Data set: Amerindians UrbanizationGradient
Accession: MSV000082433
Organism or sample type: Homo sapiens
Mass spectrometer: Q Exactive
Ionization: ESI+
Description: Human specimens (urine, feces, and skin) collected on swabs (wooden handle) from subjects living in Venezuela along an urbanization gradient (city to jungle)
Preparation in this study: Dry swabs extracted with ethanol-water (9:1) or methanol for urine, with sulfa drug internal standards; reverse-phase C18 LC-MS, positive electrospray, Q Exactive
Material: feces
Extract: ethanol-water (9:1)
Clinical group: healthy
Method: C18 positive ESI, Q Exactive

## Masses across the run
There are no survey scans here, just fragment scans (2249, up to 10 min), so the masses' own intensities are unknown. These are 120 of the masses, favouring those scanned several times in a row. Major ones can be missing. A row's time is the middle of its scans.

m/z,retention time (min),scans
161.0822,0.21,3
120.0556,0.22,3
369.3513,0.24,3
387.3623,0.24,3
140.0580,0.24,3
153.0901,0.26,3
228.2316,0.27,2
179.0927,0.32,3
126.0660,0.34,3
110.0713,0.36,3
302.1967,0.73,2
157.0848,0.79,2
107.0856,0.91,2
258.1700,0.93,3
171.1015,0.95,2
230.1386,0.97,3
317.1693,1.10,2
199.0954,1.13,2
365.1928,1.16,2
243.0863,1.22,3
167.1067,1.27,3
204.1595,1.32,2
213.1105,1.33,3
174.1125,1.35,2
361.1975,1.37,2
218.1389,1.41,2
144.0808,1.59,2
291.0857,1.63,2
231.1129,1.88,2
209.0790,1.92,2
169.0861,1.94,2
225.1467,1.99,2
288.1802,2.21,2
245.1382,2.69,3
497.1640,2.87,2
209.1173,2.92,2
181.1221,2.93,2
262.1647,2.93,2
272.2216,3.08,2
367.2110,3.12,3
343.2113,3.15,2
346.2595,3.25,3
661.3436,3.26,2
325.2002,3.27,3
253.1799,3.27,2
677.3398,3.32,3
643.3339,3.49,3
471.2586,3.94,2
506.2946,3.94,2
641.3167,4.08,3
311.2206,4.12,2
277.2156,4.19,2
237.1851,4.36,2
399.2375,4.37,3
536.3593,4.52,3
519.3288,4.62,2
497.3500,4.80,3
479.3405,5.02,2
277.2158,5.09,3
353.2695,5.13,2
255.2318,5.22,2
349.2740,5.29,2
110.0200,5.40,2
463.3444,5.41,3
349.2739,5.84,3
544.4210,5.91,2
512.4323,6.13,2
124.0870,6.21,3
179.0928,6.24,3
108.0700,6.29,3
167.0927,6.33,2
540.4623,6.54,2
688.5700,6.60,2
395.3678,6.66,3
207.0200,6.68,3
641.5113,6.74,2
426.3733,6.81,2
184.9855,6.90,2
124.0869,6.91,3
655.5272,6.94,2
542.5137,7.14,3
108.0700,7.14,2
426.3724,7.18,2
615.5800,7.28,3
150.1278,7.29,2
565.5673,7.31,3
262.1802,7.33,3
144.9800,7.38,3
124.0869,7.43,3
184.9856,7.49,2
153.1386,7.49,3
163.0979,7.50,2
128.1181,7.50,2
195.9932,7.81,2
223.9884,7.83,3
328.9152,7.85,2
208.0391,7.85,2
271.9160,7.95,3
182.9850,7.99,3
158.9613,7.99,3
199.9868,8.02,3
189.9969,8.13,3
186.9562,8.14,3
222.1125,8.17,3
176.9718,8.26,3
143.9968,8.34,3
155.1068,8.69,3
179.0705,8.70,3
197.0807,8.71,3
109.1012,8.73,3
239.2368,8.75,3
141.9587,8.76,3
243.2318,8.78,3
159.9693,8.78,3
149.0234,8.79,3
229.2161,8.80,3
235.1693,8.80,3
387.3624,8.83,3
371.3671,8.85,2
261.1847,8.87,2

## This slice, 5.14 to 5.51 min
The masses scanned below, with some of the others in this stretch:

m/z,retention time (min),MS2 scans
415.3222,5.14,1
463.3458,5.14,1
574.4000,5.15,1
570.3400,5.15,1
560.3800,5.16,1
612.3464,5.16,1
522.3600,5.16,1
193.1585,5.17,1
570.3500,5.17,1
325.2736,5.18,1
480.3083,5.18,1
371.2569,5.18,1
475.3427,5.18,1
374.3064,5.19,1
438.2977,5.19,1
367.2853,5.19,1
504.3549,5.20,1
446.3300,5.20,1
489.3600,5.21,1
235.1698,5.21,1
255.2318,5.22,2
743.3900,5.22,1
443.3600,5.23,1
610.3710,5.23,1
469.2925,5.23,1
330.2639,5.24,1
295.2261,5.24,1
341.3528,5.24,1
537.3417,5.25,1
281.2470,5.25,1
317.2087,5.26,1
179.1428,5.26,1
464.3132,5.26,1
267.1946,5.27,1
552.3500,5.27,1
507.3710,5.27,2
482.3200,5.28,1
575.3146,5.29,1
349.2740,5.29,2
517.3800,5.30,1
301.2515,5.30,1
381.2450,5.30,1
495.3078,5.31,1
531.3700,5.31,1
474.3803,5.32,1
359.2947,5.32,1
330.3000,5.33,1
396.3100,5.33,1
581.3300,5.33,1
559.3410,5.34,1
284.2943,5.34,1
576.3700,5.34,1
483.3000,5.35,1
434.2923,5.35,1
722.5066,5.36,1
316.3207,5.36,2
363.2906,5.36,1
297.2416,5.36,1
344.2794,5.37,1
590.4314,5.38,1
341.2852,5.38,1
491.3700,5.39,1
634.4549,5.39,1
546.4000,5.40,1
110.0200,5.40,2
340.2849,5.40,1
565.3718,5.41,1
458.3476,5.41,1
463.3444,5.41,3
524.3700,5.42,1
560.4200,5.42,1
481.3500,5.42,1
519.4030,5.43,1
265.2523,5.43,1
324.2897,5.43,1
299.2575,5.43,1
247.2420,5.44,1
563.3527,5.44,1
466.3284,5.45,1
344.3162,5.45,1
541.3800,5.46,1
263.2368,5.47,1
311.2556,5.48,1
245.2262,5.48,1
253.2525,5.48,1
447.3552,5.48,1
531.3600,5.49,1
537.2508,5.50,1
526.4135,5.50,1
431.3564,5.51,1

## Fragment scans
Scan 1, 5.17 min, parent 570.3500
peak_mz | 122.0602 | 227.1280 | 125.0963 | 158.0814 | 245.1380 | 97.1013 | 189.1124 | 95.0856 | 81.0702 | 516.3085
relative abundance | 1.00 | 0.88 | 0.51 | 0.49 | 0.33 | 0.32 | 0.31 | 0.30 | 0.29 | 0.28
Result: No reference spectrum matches. Formula candidates: C26H52NO12+ 0.46. By mass alone: 158.0814 C7H12NO3+, 125.0963 C8H13O+, 97.1013 C7H13+, 95.0856 C7H11+, 81.0702 C6H9+.

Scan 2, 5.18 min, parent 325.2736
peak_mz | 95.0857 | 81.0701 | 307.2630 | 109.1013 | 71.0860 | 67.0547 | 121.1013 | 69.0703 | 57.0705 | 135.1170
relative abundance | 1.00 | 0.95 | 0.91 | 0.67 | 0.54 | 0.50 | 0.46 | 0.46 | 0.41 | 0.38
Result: Level 3: related to FA 18:1, with +C2H2O (+42.0106 Da). That gives C20H36O3 ([M+H]+). The link is tentative.
Peak assignments:
- m/z 57.0705 C4H9+
- m/z 67.0547 C5H7+
- m/z 69.0703 C5H9+
- m/z 71.0860 C5H11+
- m/z 81.0701 C6H9+
- m/z 95.0857 C7H11+
- m/z 109.1013 C8H13+
- m/z 135.1170 C10H15+
- m/z 307.2630 C20H35O2+ loss of H2O

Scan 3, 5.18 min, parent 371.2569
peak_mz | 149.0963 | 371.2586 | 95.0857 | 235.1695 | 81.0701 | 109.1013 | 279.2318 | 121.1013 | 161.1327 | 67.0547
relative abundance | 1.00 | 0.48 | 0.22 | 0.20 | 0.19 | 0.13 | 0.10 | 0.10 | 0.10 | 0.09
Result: [M+H]+ of C24H34O3, probably 3-oxochola-4,6-dien-24-oate, CC(CCC(=O)O)C1CCC2C3C=CC4=CC(=O)CCC4(C)C3CCC12C. Class: Steroids and steroid derivatives.
Peak assignments:
- m/z 67.0547 C5H7+
- m/z 81.0701 C6H9+
- m/z 95.0857 C7H11+
- m/z 109.1013 C8H13+
- m/z 149.0963 C10H13O+
- m/z 161.1327 C12H17+
- m/z 235.1695 C15H23O2+
- m/z 279.2318 C18H31O2+ loss of C6H4O
- m/z 371.2586 C24H35O3+ precursor
Structure candidates for C24H34O3 [M+H]+, most likely first:
- 3-oxochola-4,6-dien-24-oate, CC(CCC(=O)O)C1CCC2C3C=CC4=CC(=O)CCC4(C)C3CCC12C (85%)
- other (15%)

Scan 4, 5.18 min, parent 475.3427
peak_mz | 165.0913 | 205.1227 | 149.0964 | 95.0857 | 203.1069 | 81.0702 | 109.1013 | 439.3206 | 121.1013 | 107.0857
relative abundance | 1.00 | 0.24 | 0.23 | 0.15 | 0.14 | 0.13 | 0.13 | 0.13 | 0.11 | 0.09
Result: The ion is C29H47O5+. Class: Prenol lipids.
Peak assignments:
- m/z 81.0702 C6H9+
- m/z 95.0857 C7H11+
- m/z 107.0857 C8H11+
- m/z 109.1013 C8H13+
- m/z 149.0964 C10H13O+
- m/z 165.0913 C10H13O2+
- m/z 203.1069 C13H15O2+
- m/z 205.1227 C13H17O2+
- m/z 439.3206 C29H43O3+ loss of 2 H2O

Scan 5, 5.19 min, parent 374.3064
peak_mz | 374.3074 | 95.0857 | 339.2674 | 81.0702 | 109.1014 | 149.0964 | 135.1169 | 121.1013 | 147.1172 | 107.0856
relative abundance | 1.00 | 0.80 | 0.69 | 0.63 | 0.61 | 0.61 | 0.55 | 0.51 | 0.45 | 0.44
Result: The ion is C24H40NO2+. Class: Steroids and steroid derivatives.
Peak assignments:
- m/z 81.0702 C6H9+
- m/z 95.0857 C7H11+
- m/z 107.0856 C8H11+
- m/z 109.1014 C8H13+
- m/z 135.1169 C10H15+
- m/z 147.1172 C11H15+
- m/z 149.0964 C10H13O+
- m/z 339.2674 C24H35O+ loss of H2O + NH3
- m/z 374.3074 C24H40NO2+ precursor

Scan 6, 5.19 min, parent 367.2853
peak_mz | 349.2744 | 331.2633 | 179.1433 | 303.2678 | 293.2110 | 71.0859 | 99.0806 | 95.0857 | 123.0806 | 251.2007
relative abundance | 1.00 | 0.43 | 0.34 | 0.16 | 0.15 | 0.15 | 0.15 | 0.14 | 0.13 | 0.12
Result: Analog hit: FA 18:2;O | [M+H]+ | delta +70.0419 | +C4H6O. Ion C22H39O4+, neutral C22H38O4. Treat the relationship as a lead only.
Peak assignments:
- m/z 95.0857 C7H11+
- m/z 99.0806 C6H11O+
- m/z 179.1433 C12H19O+
- m/z 251.2007 C16H27O2+
- m/z 293.2110 C18H29O3+ loss of C4H10O
- m/z 303.2678 C21H35O+ loss of CH2O2 + H2O
- m/z 331.2633 C22H35O2+ loss of 2 H2O
- m/z 349.2744 C22H37O3+ loss of H2O

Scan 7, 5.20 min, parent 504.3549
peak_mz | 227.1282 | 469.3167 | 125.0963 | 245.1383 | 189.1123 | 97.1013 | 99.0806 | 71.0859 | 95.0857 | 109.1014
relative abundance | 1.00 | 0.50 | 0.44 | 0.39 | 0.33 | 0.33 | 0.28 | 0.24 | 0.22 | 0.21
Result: Best ion formula, uncertain: C26H50NO8+.
Peak assignments:
- m/z 71.0859 C5H11+
- m/z 95.0857 C7H11+
- m/z 97.1013 C7H13+
- m/z 99.0806 C6H11O+
- m/z 109.1014 C8H13+
- m/z 125.0963 C8H13O+
- m/z 189.1123 C9H17O4+
- m/z 227.1282 C12H19O4+
- m/z 245.1383 C12H21O5+
- m/z 469.3167 C26H45O7+ loss of H2O + NH3

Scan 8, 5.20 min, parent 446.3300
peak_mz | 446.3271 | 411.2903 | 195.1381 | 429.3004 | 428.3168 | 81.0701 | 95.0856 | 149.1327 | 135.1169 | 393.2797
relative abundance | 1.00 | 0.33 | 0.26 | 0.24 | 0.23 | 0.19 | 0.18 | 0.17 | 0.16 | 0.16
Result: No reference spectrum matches. No confident formula. By mass alone: 149.1327 C11H17+, 135.1169 C10H15+, 95.0856 C7H11+, 81.0701 C6H9+.

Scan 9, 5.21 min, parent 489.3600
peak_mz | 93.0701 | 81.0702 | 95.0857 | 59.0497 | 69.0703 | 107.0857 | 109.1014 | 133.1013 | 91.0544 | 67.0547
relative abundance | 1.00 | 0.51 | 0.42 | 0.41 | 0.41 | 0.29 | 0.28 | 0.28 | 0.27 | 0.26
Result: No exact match. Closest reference: alisol A 24-acetate, CC(=O)OC(C(O)CC(C)C1=C2CC(O)C3C4(C)CCC(=O)C(C)(C)C4CCC3(C)C2(C)CC1)C(C)(C)O ([M+H-H2O]+ 515.3731), shifted by -26.0157 (-C2H2). Ion formula C30H49O5+. Treat the relationship as a lead only.
Peak assignments:
- m/z 59.0497 C3H7O+
- m/z 67.0547 C5H7+
- m/z 69.0703 C5H9+
- m/z 81.0702 C6H9+
- m/z 91.0544 C7H7+
- m/z 93.0701 C7H9+
- m/z 95.0857 C7H11+
- m/z 107.0857 C8H11+
- m/z 109.1014 C8H13+

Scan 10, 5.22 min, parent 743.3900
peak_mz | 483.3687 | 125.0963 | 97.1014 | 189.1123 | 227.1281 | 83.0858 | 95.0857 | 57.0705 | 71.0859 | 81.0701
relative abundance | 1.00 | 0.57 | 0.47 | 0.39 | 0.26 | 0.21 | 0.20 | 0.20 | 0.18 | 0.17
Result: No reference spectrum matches. Formula candidates: C30H63O20+ 0.27. By mass alone: 125.0963 C8H13O+, 97.1014 C7H13+, 95.0857 C7H11+, 83.0858 C6H11+, 81.0701 C6H9+, 71.0859 C5H11+, 57.0705 C4H9+.

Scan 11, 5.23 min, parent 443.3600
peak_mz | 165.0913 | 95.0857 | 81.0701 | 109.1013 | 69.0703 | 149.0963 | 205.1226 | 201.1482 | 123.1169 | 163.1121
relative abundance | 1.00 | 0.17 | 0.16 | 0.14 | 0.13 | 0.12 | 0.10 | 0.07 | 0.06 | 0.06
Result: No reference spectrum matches. Formula candidates: C23H47N4O4+ 0.28. By mass alone: 163.1121 C11H15O+, 149.0963 C10H13O+, 123.1169 C9H15+, 109.1013 C8H13+, 95.0857 C7H11+, 81.0701 C6H9+, 69.0703 C5H9+.

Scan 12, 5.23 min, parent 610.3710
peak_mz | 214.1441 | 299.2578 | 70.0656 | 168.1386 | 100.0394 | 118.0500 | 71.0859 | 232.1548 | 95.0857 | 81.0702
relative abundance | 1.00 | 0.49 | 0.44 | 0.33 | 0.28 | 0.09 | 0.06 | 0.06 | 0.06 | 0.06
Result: Best ion formula, uncertain: C29H57NO10P+.
Peak assignments:
- m/z 70.0656 C4H8N+
- m/z 71.0859 C5H11+
- m/z 81.0702 C6H9+
- m/z 95.0857 C7H11+
- m/z 100.0394 C4H6NO2+
- m/z 118.0500 C4H8NO3+
- m/z 168.1386 C10H18NO+
- m/z 214.1441 C11H20NO3+
- m/z 232.1548 C11H22NO4+
- m/z 299.2578 C18H35O3+
Structure candidates for C29H56NO10P [M+H]+, most likely first:
- CCCCCCCCCCCCCCC(=O)OCC(O)COP(=O)(O)OCC(NC(=O)CCCCCCC)C(=O)O (14%)
- other (86%)

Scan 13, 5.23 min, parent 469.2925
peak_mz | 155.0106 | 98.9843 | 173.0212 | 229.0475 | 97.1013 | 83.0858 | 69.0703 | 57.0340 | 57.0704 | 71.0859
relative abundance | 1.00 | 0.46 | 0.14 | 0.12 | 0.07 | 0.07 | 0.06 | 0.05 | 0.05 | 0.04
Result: [M+H]+ of LPG O-16:1, C22H45O8P.
Peak assignments:
- m/z 57.0340 C3H5O+
- m/z 57.0704 C4H9+
- m/z 69.0703 C5H9+
- m/z 71.0859 C5H11+
- m/z 83.0858 C6H11+
- m/z 97.1013 C7H13+
- m/z 98.9843 H4O4P+
- m/z 155.0106 C3H8O5P+
- m/z 173.0212 C3H10O6P+
- m/z 229.0475 C6H14O7P+

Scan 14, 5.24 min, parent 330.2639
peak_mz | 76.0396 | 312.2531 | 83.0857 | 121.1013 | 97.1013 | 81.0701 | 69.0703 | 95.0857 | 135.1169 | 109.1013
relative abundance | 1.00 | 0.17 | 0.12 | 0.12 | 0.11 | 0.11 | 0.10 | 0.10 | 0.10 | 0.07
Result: [M+H]+ of 3-hydroxyhexadecanoyl glycine (C18H35NO4); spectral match. CCCCCCCCCCCCCC(O)CC(=O)NCC(=O)O Chain isomers are possible. Belongs to Carboxylic acids and derivatives.
Peak assignments:
- m/z 69.0703 C5H9+
- m/z 76.0396 C2H6NO2+
- m/z 81.0701 C6H9+
- m/z 83.0857 C6H11+
- m/z 95.0857 C7H11+
- m/z 97.1013 C7H13+
- m/z 109.1013 C8H13+
- m/z 135.1169 C10H15+
- m/z 312.2531 C18H34NO3+ loss of H2O

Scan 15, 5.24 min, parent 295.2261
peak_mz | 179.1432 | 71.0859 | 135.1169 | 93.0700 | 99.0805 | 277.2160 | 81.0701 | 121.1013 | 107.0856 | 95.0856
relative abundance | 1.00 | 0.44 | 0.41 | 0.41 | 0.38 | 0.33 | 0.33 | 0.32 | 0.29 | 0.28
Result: [M+H]+ of FA 18:3;O, C18H30O3; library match, given at the level the spectrum supports. (fatty acid).
Peak assignments:
- m/z 71.0859 C5H11+
- m/z 81.0701 C6H9+
- m/z 93.0700 C7H9+
- m/z 95.0856 C7H11+
- m/z 99.0805 C6H11O+
- m/z 107.0856 C8H11+
- m/z 135.1169 C10H15+
- m/z 179.1432 C12H19O+
- m/z 277.2160 C18H29O2+ loss of H2O

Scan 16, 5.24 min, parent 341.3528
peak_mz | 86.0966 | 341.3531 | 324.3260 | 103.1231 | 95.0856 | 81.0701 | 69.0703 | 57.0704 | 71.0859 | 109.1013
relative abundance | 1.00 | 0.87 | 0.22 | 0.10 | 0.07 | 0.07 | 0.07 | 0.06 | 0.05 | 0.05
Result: Ion C21H45N2O+, likely [M+H]+ of C21H44N2O; structure open. Class: Fatty Acyls.
Peak assignments:
- m/z 57.0704 C4H9+
- m/z 69.0703 C5H9+
- m/z 71.0859 C5H11+
- m/z 81.0701 C6H9+
- m/z 86.0966 C5H12N+
- m/z 95.0856 C7H11+
- m/z 103.1231 C5H15N2+
- m/z 109.1013 C8H13+
- m/z 324.3260 C21H42NO+ loss of NH3
- m/z 341.3531 C21H45N2O+ precursor
Structure candidates for C21H44N2O [M+H]+, most likely first:
- N-(5-aminopentyl)hexadecanamide, CCCCCCCCCCCCCCCC(=O)NCCCCCN (in silico) (11%)
- other (89%)

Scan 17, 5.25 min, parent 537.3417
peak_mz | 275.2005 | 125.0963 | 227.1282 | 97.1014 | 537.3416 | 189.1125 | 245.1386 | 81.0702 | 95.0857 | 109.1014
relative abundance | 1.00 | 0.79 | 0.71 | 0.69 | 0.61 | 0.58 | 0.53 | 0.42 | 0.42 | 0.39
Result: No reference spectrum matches. Formula candidates: C30H49O8+ 0.89. The first would be C30H48O8 as [M+H]+. Under C30H49O8+: assigned product ions: 275.2005 C18H27O2+, 245.1386 C12H21O5+, 227.1282 C12H19O4+, 189.1125 C9H17O4+, 125.0963 C8H13O+, 109.1014 C8H13+, 97.1014 C7H13+, 95.0857 C7H11+, 81.0702 C6H9+.

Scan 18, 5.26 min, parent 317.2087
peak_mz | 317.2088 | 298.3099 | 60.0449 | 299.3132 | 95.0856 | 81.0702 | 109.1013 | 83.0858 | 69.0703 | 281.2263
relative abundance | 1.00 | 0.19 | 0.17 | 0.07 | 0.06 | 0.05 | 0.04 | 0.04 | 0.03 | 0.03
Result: Appears at about the same time as scan 15, and together they fit one molecule, C18H30O3, as [M+H]+ there and [M+Na]+ here. So this ion is probably C18H30NaO3+.

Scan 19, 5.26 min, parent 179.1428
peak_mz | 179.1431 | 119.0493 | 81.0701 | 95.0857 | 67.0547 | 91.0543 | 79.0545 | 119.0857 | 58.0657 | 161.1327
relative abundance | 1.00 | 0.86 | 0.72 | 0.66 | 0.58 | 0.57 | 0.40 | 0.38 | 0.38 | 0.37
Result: The ion is C12H19O+.
Peak assignments:
- m/z 67.0547 C5H7+
- m/z 79.0545 C6H7+
- m/z 81.0701 C6H9+ loss of C6H10O
- m/z 91.0543 C7H7+ loss of C5H12O
- m/z 95.0857 C7H11+ loss of C5H8O
- m/z 119.0857 C9H11+ loss of C3H8O
- m/z 161.1327 C12H17+ loss of H2O
- m/z 179.1431 C12H19O+ precursor

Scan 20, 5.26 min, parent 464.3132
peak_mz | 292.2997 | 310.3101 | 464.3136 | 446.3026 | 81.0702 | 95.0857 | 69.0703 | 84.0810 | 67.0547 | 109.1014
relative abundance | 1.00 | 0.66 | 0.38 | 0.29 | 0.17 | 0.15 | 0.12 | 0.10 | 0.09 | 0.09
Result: Ion C23H47NO6P+, likely [M+H]+ of C23H46NO6P; structure open. Class: Glycerophospholipids.
Peak assignments:
- m/z 67.0547 C5H7+
- m/z 69.0703 C5H9+
- m/z 81.0702 C6H9+
- m/z 84.0810 C5H10N+
- m/z 95.0857 C7H11+
- m/z 109.1014 C8H13+
- m/z 292.2997 C20H38N+
- m/z 310.3101 C20H40NO+
- m/z 446.3026 C23H45NO5P+ loss of H2O
- m/z 464.3136 C23H47NO6P+ precursor
Structure candidates for C23H46NO6P [M+H]+, most likely first:
- CCCCCC=CCC=CCCCCCCCCNCCOP(=O)(O)OCC(O)CO (in silico) (13%)
- other (87%)

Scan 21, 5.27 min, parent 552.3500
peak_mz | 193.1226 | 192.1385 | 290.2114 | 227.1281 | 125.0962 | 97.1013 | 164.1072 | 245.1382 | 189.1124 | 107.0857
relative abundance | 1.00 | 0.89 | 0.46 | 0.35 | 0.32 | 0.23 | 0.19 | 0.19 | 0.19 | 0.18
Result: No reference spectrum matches. Formula candidates: C28H51NNaO8+ 0.18; C25H50N3O10+ 0.11. By mass alone: 125.0962 C8H13O+, 107.0857 C8H11+, 97.1013 C7H13+.

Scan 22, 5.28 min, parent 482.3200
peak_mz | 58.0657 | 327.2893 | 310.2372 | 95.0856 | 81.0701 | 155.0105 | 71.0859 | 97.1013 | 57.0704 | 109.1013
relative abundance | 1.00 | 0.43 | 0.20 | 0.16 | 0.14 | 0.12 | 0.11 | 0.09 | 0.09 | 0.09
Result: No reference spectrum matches. No confident formula. By mass alone: 109.1013 C8H13+, 97.1013 C7H13+, 95.0856 C7H11+, 81.0701 C6H9+, 71.0859 C5H11+, 58.0657 C3H8N+, 57.0704 C4H9+.

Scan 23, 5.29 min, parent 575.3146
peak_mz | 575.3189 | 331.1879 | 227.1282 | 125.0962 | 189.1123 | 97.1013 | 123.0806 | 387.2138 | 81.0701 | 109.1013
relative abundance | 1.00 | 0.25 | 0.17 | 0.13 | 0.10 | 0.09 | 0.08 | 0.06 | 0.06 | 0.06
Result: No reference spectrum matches. No confident formula. By mass alone: 123.0806 C8H11O+, 109.1013 C8H13+, 97.1013 C7H13+, 81.0701 C6H9+.

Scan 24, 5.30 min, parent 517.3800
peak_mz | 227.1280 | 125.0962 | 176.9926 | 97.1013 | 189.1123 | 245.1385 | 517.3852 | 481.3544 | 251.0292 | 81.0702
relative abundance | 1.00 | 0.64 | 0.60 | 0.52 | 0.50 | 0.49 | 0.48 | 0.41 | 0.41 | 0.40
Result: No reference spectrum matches. No confident formula. By mass alone: 97.1013 C7H13+, 81.0702 C6H9+.

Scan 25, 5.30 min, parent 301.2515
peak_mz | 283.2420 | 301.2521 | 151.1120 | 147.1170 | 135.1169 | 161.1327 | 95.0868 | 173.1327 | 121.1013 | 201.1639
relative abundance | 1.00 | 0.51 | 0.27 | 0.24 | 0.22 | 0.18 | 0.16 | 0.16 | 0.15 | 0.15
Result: The ion is C21H33O+. Class: Steroids and steroid derivatives.
Peak assignments:
- m/z 135.1169 C10H15+
- m/z 147.1170 C11H15+
- m/z 151.1120 C10H15O+
- m/z 161.1327 C12H17+
- m/z 173.1327 C13H17+
- m/z 201.1639 C15H21+
- m/z 283.2420 C21H31+ loss of H2O
- m/z 301.2521 C21H33O+ precursor

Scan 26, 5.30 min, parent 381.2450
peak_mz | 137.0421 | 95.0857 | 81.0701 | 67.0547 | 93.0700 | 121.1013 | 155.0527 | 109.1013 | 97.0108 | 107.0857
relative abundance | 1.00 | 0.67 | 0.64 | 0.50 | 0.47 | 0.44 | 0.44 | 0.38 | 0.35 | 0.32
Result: Best ion formula, uncertain: C22H37O3S+.
Peak assignments:
- m/z 67.0547 C5H7+
- m/z 81.0701 C6H9+
- m/z 93.0700 C7H9+
- m/z 95.0857 C7H11+
- m/z 97.0108 C5H5S+
- m/z 107.0857 C8H11+
- m/z 109.1013 C8H13+
- m/z 137.0421 C8H9S+
- m/z 155.0527 C8H11OS+

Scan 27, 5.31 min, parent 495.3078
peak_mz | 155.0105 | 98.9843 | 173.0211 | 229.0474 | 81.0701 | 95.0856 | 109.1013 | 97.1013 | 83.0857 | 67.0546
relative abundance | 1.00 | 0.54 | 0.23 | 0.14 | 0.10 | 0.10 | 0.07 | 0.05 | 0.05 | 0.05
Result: Ion C24H48O8P+, likely [M+H]+ of C24H47O8P; structure open. Class: Glycerophospholipids.
Peak assignments:
- m/z 67.0546 C5H7+
- m/z 81.0701 C6H9+
- m/z 83.0857 C6H11+
- m/z 95.0856 C7H11+
- m/z 97.1013 C7H13+
- m/z 98.9843 H4O4P+
- m/z 109.1013 C8H13+
- m/z 155.0105 C3H8O5P+
- m/z 173.0211 C3H10O6P+
- m/z 229.0474 C6H14O7P+

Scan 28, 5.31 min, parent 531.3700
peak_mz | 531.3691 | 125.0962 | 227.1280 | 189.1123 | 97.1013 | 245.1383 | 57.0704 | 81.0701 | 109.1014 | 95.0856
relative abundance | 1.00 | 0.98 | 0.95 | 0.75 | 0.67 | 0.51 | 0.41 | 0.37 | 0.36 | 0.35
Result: The ion is C32H51O6+. This scan alone may not settle the call.
Peak assignments:
- m/z 57.0704 C4H9+
- m/z 81.0701 C6H9+
- m/z 95.0856 C7H11+
- m/z 97.1013 C7H13+
- m/z 109.1014 C8H13+
- m/z 125.0962 C8H13O+
- m/z 189.1123 C9H17O4+
- m/z 227.1280 C12H19O4+
- m/z 245.1383 C12H21O5+
- m/z 531.3691 C32H51O6+ precursor

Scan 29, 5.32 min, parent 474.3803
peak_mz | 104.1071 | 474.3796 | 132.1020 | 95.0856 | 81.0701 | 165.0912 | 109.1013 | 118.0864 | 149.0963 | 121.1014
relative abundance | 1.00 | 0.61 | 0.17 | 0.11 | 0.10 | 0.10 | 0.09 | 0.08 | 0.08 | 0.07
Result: Best ion formula, uncertain: C26H52NO6+.
Peak assignments:
- m/z 81.0701 C6H9+
- m/z 95.0856 C7H11+
- m/z 104.1071 C5H14NO+
- m/z 109.1013 C8H13+
- m/z 118.0864 C5H12NO2+
- m/z 132.1020 C6H14NO2+
- m/z 149.0963 C10H13O+
- m/z 165.0912 C10H13O2+
- m/z 474.3796 C26H52NO6+ precursor

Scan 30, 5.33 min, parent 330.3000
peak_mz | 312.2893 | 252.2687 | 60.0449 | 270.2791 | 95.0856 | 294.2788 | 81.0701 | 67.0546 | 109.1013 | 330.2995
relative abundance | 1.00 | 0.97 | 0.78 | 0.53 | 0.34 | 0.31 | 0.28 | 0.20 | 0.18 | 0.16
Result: Ion C19H40NO3+, likely [M+H]+ of C19H39NO3; structure open. Class: Sphingolipids.
Peak assignments:
- m/z 60.0449 C2H6NO+
- m/z 67.0546 C5H7+
- m/z 81.0701 C6H9+
- m/z 95.0856 C7H11+
- m/z 109.1013 C8H13+
- m/z 252.2687 C17H34N+ loss of C2H6O3
- m/z 270.2791 C17H36NO+ loss of C2H4O2
- m/z 294.2788 C19H36NO+ loss of 2 H2O
- m/z 312.2893 C19H38NO2+ loss of H2O
- m/z 330.2995 C19H40NO3+ precursor

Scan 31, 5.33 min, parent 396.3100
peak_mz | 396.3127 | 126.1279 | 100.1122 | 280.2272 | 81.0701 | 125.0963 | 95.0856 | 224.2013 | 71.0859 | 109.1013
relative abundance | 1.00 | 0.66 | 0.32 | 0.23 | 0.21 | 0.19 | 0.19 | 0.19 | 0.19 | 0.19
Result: The ion is C23H42NO4+.
Peak assignments:
- m/z 71.0859 C5H11+
- m/z 81.0701 C6H9+
- m/z 95.0856 C7H11+
- m/z 100.1122 C6H14N+
- m/z 109.1013 C8H13+
- m/z 125.0963 C8H13O+
- m/z 126.1279 C8H16N+
- m/z 224.2013 C14H26NO+
- m/z 280.2272 C17H30NO2+
- m/z 396.3127 C23H42NO4+ precursor

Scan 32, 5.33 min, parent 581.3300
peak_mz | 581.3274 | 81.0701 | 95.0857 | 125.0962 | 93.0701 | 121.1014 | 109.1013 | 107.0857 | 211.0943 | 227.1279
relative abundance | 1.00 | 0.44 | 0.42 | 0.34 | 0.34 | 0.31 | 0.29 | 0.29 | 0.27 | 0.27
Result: Best ion formula, uncertain: C29H50NaO10+.
Peak assignments:
- m/z 81.0701 C6H9+
- m/z 93.0701 C7H9+
- m/z 95.0857 C7H11+
- m/z 107.0857 C8H11+
- m/z 109.1013 C8H13+
- m/z 125.0962 C8H13O+
- m/z 211.0943 C9H16NaO4+
- m/z 227.1279 C12H19O4+
- m/z 581.3274 C29H50NaO10+ precursor

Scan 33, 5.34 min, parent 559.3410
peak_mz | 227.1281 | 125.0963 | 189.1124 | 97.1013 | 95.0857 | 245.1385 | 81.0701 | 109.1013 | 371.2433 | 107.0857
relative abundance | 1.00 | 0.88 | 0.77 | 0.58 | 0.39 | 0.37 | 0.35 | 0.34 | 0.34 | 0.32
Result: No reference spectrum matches. Formula candidates: C29H52O8P+ 0.50. The first would be C29H51O8P as [M+H]+. Under C29H52O8P+: assigned product ions: 245.1385 C12H21O5+, 227.1281 C12H19O4+, 189.1124 C9H17O4+, 125.0963 C8H13O+, 109.1013 C8H13+, 107.0857 C8H11+, 97.1013 C7H13+, 95.0857 C7H11+, 81.0701 C6H9+.

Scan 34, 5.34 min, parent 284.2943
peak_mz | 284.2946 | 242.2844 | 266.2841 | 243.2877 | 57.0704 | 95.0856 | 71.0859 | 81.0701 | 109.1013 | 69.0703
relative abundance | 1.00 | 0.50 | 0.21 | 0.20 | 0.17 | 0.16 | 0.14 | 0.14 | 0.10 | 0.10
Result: The ion is C18H38NO+.
Peak assignments:
- m/z 57.0704 C4H9+
- m/z 69.0703 C5H9+
- m/z 71.0859 C5H11+
- m/z 81.0701 C6H9+
- m/z 95.0856 C7H11+
- m/z 109.1013 C8H13+
- m/z 242.2844 C16H36N+ loss of C2H2O
- m/z 266.2841 C18H36N+ loss of H2O
- m/z 284.2946 C18H38NO+ precursor

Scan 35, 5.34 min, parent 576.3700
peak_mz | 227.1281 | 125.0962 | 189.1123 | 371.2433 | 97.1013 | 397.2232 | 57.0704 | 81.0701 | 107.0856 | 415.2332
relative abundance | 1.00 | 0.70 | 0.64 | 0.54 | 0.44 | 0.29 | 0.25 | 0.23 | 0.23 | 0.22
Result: Best ion formula, uncertain: C29H54NO10+.
Peak assignments:
- m/z 57.0704 C4H9+
- m/z 81.0701 C6H9+
- m/z 97.1013 C7H13+
- m/z 107.0856 C8H11+
- m/z 125.0962 C8H13O+
- m/z 189.1123 C9H17O4+
- m/z 227.1281 C12H19O4+
- m/z 371.2433 C20H35O6+
- m/z 415.2332 C21H35O8+

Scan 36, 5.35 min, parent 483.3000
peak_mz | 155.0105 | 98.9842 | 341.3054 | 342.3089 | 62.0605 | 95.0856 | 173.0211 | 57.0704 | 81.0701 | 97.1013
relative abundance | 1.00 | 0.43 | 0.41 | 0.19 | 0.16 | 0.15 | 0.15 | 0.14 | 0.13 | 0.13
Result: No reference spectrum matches. No confident formula. By mass alone: 97.1013 C7H13+, 95.0856 C7H11+, 81.0701 C6H9+, 62.0605 C2H8NO+, 57.0704 C4H9+.

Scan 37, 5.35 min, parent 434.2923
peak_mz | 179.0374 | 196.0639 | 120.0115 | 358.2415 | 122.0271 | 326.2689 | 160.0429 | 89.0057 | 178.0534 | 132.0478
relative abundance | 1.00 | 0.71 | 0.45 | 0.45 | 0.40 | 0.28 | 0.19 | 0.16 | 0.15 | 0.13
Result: Tentatively CCCCCCCCCCCCCCCC(=O)NC(CSCC(O)CO)C(=O)O or a related isomer (C22H43NO5S, [M+H]+). Class: Carboxylic acids and derivatives.
Peak assignments:
- m/z 89.0057 C3H5OS+
- m/z 120.0115 C3H6NO2S+
- m/z 122.0271 C3H8NO2S+
- m/z 132.0478 C5H10NOS+
- m/z 160.0429 C6H10NO2S+
- m/z 178.0534 C6H12NO3S+
- m/z 179.0374 C6H11O4S+
- m/z 196.0639 C6H14NO4S+
- m/z 326.2689 C19H36NO3+
- m/z 358.2415 C19H36NO3S+ loss of C3H8O2

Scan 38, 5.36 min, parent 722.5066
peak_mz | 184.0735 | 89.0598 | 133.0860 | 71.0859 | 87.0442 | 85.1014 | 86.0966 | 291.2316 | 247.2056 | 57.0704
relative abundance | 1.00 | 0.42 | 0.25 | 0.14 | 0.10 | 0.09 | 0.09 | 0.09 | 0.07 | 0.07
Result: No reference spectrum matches. No confident formula. By mass alone: 89.0598 C4H9O2+, 87.0442 C4H7O2+, 86.0966 C5H12N+, 85.1014 C6H13+, 71.0859 C5H11+, 57.0704 C4H9+. Possible markers: 89.0598 (polyethylene glycol unit).

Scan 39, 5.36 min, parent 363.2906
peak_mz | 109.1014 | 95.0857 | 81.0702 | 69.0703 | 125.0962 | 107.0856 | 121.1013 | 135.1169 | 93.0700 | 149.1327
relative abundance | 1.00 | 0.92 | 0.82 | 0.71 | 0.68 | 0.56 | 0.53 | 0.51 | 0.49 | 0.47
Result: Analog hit: FA 20:4 | [M+H]+ | delta +58.0419 | +C3H6O. That gives C23H38O3 ([M+H]+). The formula is firmer than the structure.
Peak assignments:
- m/z 69.0703 C5H9+
- m/z 81.0702 C6H9+
- m/z 93.0700 C7H9+
- m/z 95.0857 C7H11+
- m/z 107.0856 C8H11+
- m/z 109.1014 C8H13+
- m/z 125.0962 C8H13O+
- m/z 135.1169 C10H15+
- m/z 149.1327 C11H17+

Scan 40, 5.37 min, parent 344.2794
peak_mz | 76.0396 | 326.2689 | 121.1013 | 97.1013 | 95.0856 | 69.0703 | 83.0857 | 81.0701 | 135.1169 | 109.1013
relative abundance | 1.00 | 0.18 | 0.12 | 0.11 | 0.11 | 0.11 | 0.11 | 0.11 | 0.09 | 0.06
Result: The ion is C19H38NO4+. Class: Carboxylic acids and derivatives.
Peak assignments:
- m/z 69.0703 C5H9+
- m/z 76.0396 C2H6NO2+
- m/z 81.0701 C6H9+
- m/z 83.0857 C6H11+
- m/z 95.0856 C7H11+
- m/z 97.1013 C7H13+
- m/z 109.1013 C8H13+
- m/z 135.1169 C10H15+
- m/z 326.2689 C19H36NO3+ loss of H2O

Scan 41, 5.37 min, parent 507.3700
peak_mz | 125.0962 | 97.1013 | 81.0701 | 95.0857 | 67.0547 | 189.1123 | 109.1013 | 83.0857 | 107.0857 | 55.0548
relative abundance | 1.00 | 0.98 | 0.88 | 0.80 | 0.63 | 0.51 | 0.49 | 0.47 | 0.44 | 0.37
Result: Best ion formula, uncertain: C30H51O6+.
Peak assignments:
- m/z 55.0548 C4H7+
- m/z 67.0547 C5H7+
- m/z 81.0701 C6H9+
- m/z 83.0857 C6H11+
- m/z 95.0857 C7H11+
- m/z 97.1013 C7H13+
- m/z 107.0857 C8H11+
- m/z 109.1013 C8H13+
- m/z 125.0962 C8H13O+
- m/z 189.1123 C9H17O4+

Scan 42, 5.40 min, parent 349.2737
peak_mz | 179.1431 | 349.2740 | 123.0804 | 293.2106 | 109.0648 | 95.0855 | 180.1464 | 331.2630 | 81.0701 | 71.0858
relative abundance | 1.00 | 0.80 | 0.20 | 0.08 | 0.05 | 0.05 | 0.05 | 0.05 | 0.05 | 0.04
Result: Tentatively 12,15-Epoxy-13,14-dimethyleicosa-10,12,14-trienoic acid, CCCCCc1oc(C=CCCCCCCCCC(=O)O)c(C)c1C or a related isomer (C22H36O3, [M+H]+). Class: Fatty Acyls.
Peak assignments:
- m/z 71.0858 C5H11+
- m/z 81.0701 C6H9+
- m/z 95.0855 C7H11+
- m/z 109.0648 C7H9O+
- m/z 123.0804 C8H11O+
- m/z 179.1431 C12H19O+
- m/z 293.2106 C18H29O3+ loss of C4H8
- m/z 331.2630 C22H35O2+ loss of H2O
- m/z 349.2740 C22H37O3+ precursor

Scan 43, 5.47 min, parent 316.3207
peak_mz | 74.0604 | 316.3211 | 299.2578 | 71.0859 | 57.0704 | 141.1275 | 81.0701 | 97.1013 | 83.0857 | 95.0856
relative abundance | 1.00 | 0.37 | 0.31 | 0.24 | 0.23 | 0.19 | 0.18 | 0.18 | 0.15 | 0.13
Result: Best ion formula, uncertain: C19H42NO2+.
Peak assignments:
- m/z 57.0704 C4H9+
- m/z 71.0859 C5H11+
- m/z 74.0604 C3H8NO+
- m/z 81.0701 C6H9+
- m/z 83.0857 C6H11+
- m/z 95.0856 C7H11+
- m/z 97.1013 C7H13+
- m/z 141.1275 C9H17O+
- m/z 316.3211 C19H42NO2+ precursor

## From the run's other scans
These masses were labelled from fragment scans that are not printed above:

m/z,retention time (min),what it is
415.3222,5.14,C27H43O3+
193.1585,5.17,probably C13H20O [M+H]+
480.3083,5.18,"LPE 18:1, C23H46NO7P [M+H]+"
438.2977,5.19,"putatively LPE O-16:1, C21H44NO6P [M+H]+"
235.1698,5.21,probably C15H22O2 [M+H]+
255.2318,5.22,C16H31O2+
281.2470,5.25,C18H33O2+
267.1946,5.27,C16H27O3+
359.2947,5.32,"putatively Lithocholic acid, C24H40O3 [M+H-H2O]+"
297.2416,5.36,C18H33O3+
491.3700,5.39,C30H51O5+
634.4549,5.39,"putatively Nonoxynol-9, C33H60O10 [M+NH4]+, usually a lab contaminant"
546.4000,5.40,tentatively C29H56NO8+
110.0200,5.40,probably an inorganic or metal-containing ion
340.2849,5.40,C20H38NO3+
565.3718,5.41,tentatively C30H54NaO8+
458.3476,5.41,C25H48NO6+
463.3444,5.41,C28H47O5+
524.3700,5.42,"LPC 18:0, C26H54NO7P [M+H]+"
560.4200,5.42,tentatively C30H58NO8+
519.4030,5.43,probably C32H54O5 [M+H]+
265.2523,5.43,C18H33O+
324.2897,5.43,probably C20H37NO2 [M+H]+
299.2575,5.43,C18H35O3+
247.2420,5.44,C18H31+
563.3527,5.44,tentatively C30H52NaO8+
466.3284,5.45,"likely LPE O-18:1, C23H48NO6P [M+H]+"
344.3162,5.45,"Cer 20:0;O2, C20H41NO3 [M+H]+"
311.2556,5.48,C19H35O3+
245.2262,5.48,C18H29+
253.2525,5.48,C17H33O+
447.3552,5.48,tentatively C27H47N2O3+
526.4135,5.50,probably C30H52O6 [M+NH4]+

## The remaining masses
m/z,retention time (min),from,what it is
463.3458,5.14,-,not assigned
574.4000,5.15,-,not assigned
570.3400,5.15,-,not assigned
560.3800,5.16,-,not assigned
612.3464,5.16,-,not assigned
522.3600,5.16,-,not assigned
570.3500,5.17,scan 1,not assigned
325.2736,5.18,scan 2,probably C20H36O3 [M+H]+
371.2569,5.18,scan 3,"likely 3-oxochola-4,6-dien-24-oate, C24H34O3 [M+H]+"
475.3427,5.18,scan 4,C29H47O5+
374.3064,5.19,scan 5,C24H40NO2+
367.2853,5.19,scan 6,probably C22H38O4 [M+H]+
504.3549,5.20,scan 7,tentatively C26H50NO8+
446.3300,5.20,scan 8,not assigned
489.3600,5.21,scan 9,C30H49O5+
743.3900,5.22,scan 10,not assigned
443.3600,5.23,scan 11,not assigned
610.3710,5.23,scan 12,tentatively C29H57NO10P+
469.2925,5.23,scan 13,"LPG O-16:1, C22H45O8P [M+H]+"
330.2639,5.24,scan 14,"putatively 3-hydroxyhexadecanoyl glycine or an isomer, C18H35NO4 [M+H]+"
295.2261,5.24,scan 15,"putatively FA 18:3;O, C18H30O3 [M+H]+"
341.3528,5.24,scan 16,probably C21H44N2O [M+H]+
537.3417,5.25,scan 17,not assigned
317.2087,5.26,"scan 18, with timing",probably [M+Na]+ of the molecule that gives 295.2261 (putatively FA 18:3;O)
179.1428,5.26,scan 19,C12H19O+
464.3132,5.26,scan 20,probably C23H46NO6P [M+H]+
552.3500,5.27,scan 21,not assigned
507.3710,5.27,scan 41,tentatively C30H51O6+
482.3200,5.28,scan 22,not assigned
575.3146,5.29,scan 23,not assigned
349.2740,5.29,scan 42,"tentatively 12,15-Epoxy-13,14-dimethyleicosa-10,12,14-trienoic acid or an isomer, C22H36O3 [M+H]+"
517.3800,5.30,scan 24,not assigned
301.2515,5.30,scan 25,C21H33O+
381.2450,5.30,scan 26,tentatively C22H37O3S+
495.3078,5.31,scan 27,probably C24H47O8P [M+H]+
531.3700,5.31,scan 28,probably C32H51O6+
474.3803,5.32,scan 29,tentatively C26H52NO6+
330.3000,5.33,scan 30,probably C19H39NO3 [M+H]+
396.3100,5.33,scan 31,C23H42NO4+
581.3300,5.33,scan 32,tentatively C29H50NaO10+
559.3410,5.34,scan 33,not assigned
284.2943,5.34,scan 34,C18H38NO+
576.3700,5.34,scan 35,tentatively C29H54NO10+
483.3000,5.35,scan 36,not assigned
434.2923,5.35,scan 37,"tentatively CCCCCCCCCCCCCCCC(=O)NC(CSCC(O)CO)C(=O)O or an isomer, C22H43NO5S [M+H]+"
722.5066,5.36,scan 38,not assigned
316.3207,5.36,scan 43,tentatively C19H42NO2+
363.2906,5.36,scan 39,probably C23H38O3 [M+H]+
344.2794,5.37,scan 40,C19H38NO4+
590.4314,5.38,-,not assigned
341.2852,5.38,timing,probably [M+H-2H2O]+ of the molecule that gives 359.2947 (putatively Lithocholic acid)
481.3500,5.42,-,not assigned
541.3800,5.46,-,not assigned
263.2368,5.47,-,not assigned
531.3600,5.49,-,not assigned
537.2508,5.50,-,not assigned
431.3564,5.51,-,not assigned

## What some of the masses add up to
- At 5.24 min, 2 masses probably come from one molecule, putatively FA 18:3;O (C18H30O3): 295.2261 [M+H]+ and 317.2087 [M+Na]+.
- At 5.32 min, 2 masses probably come from one molecule, putatively Lithocholic acid (C24H40O3): 359.2947 [M+H-H2O]+ and 341.2852 [M+H-2H2O]+.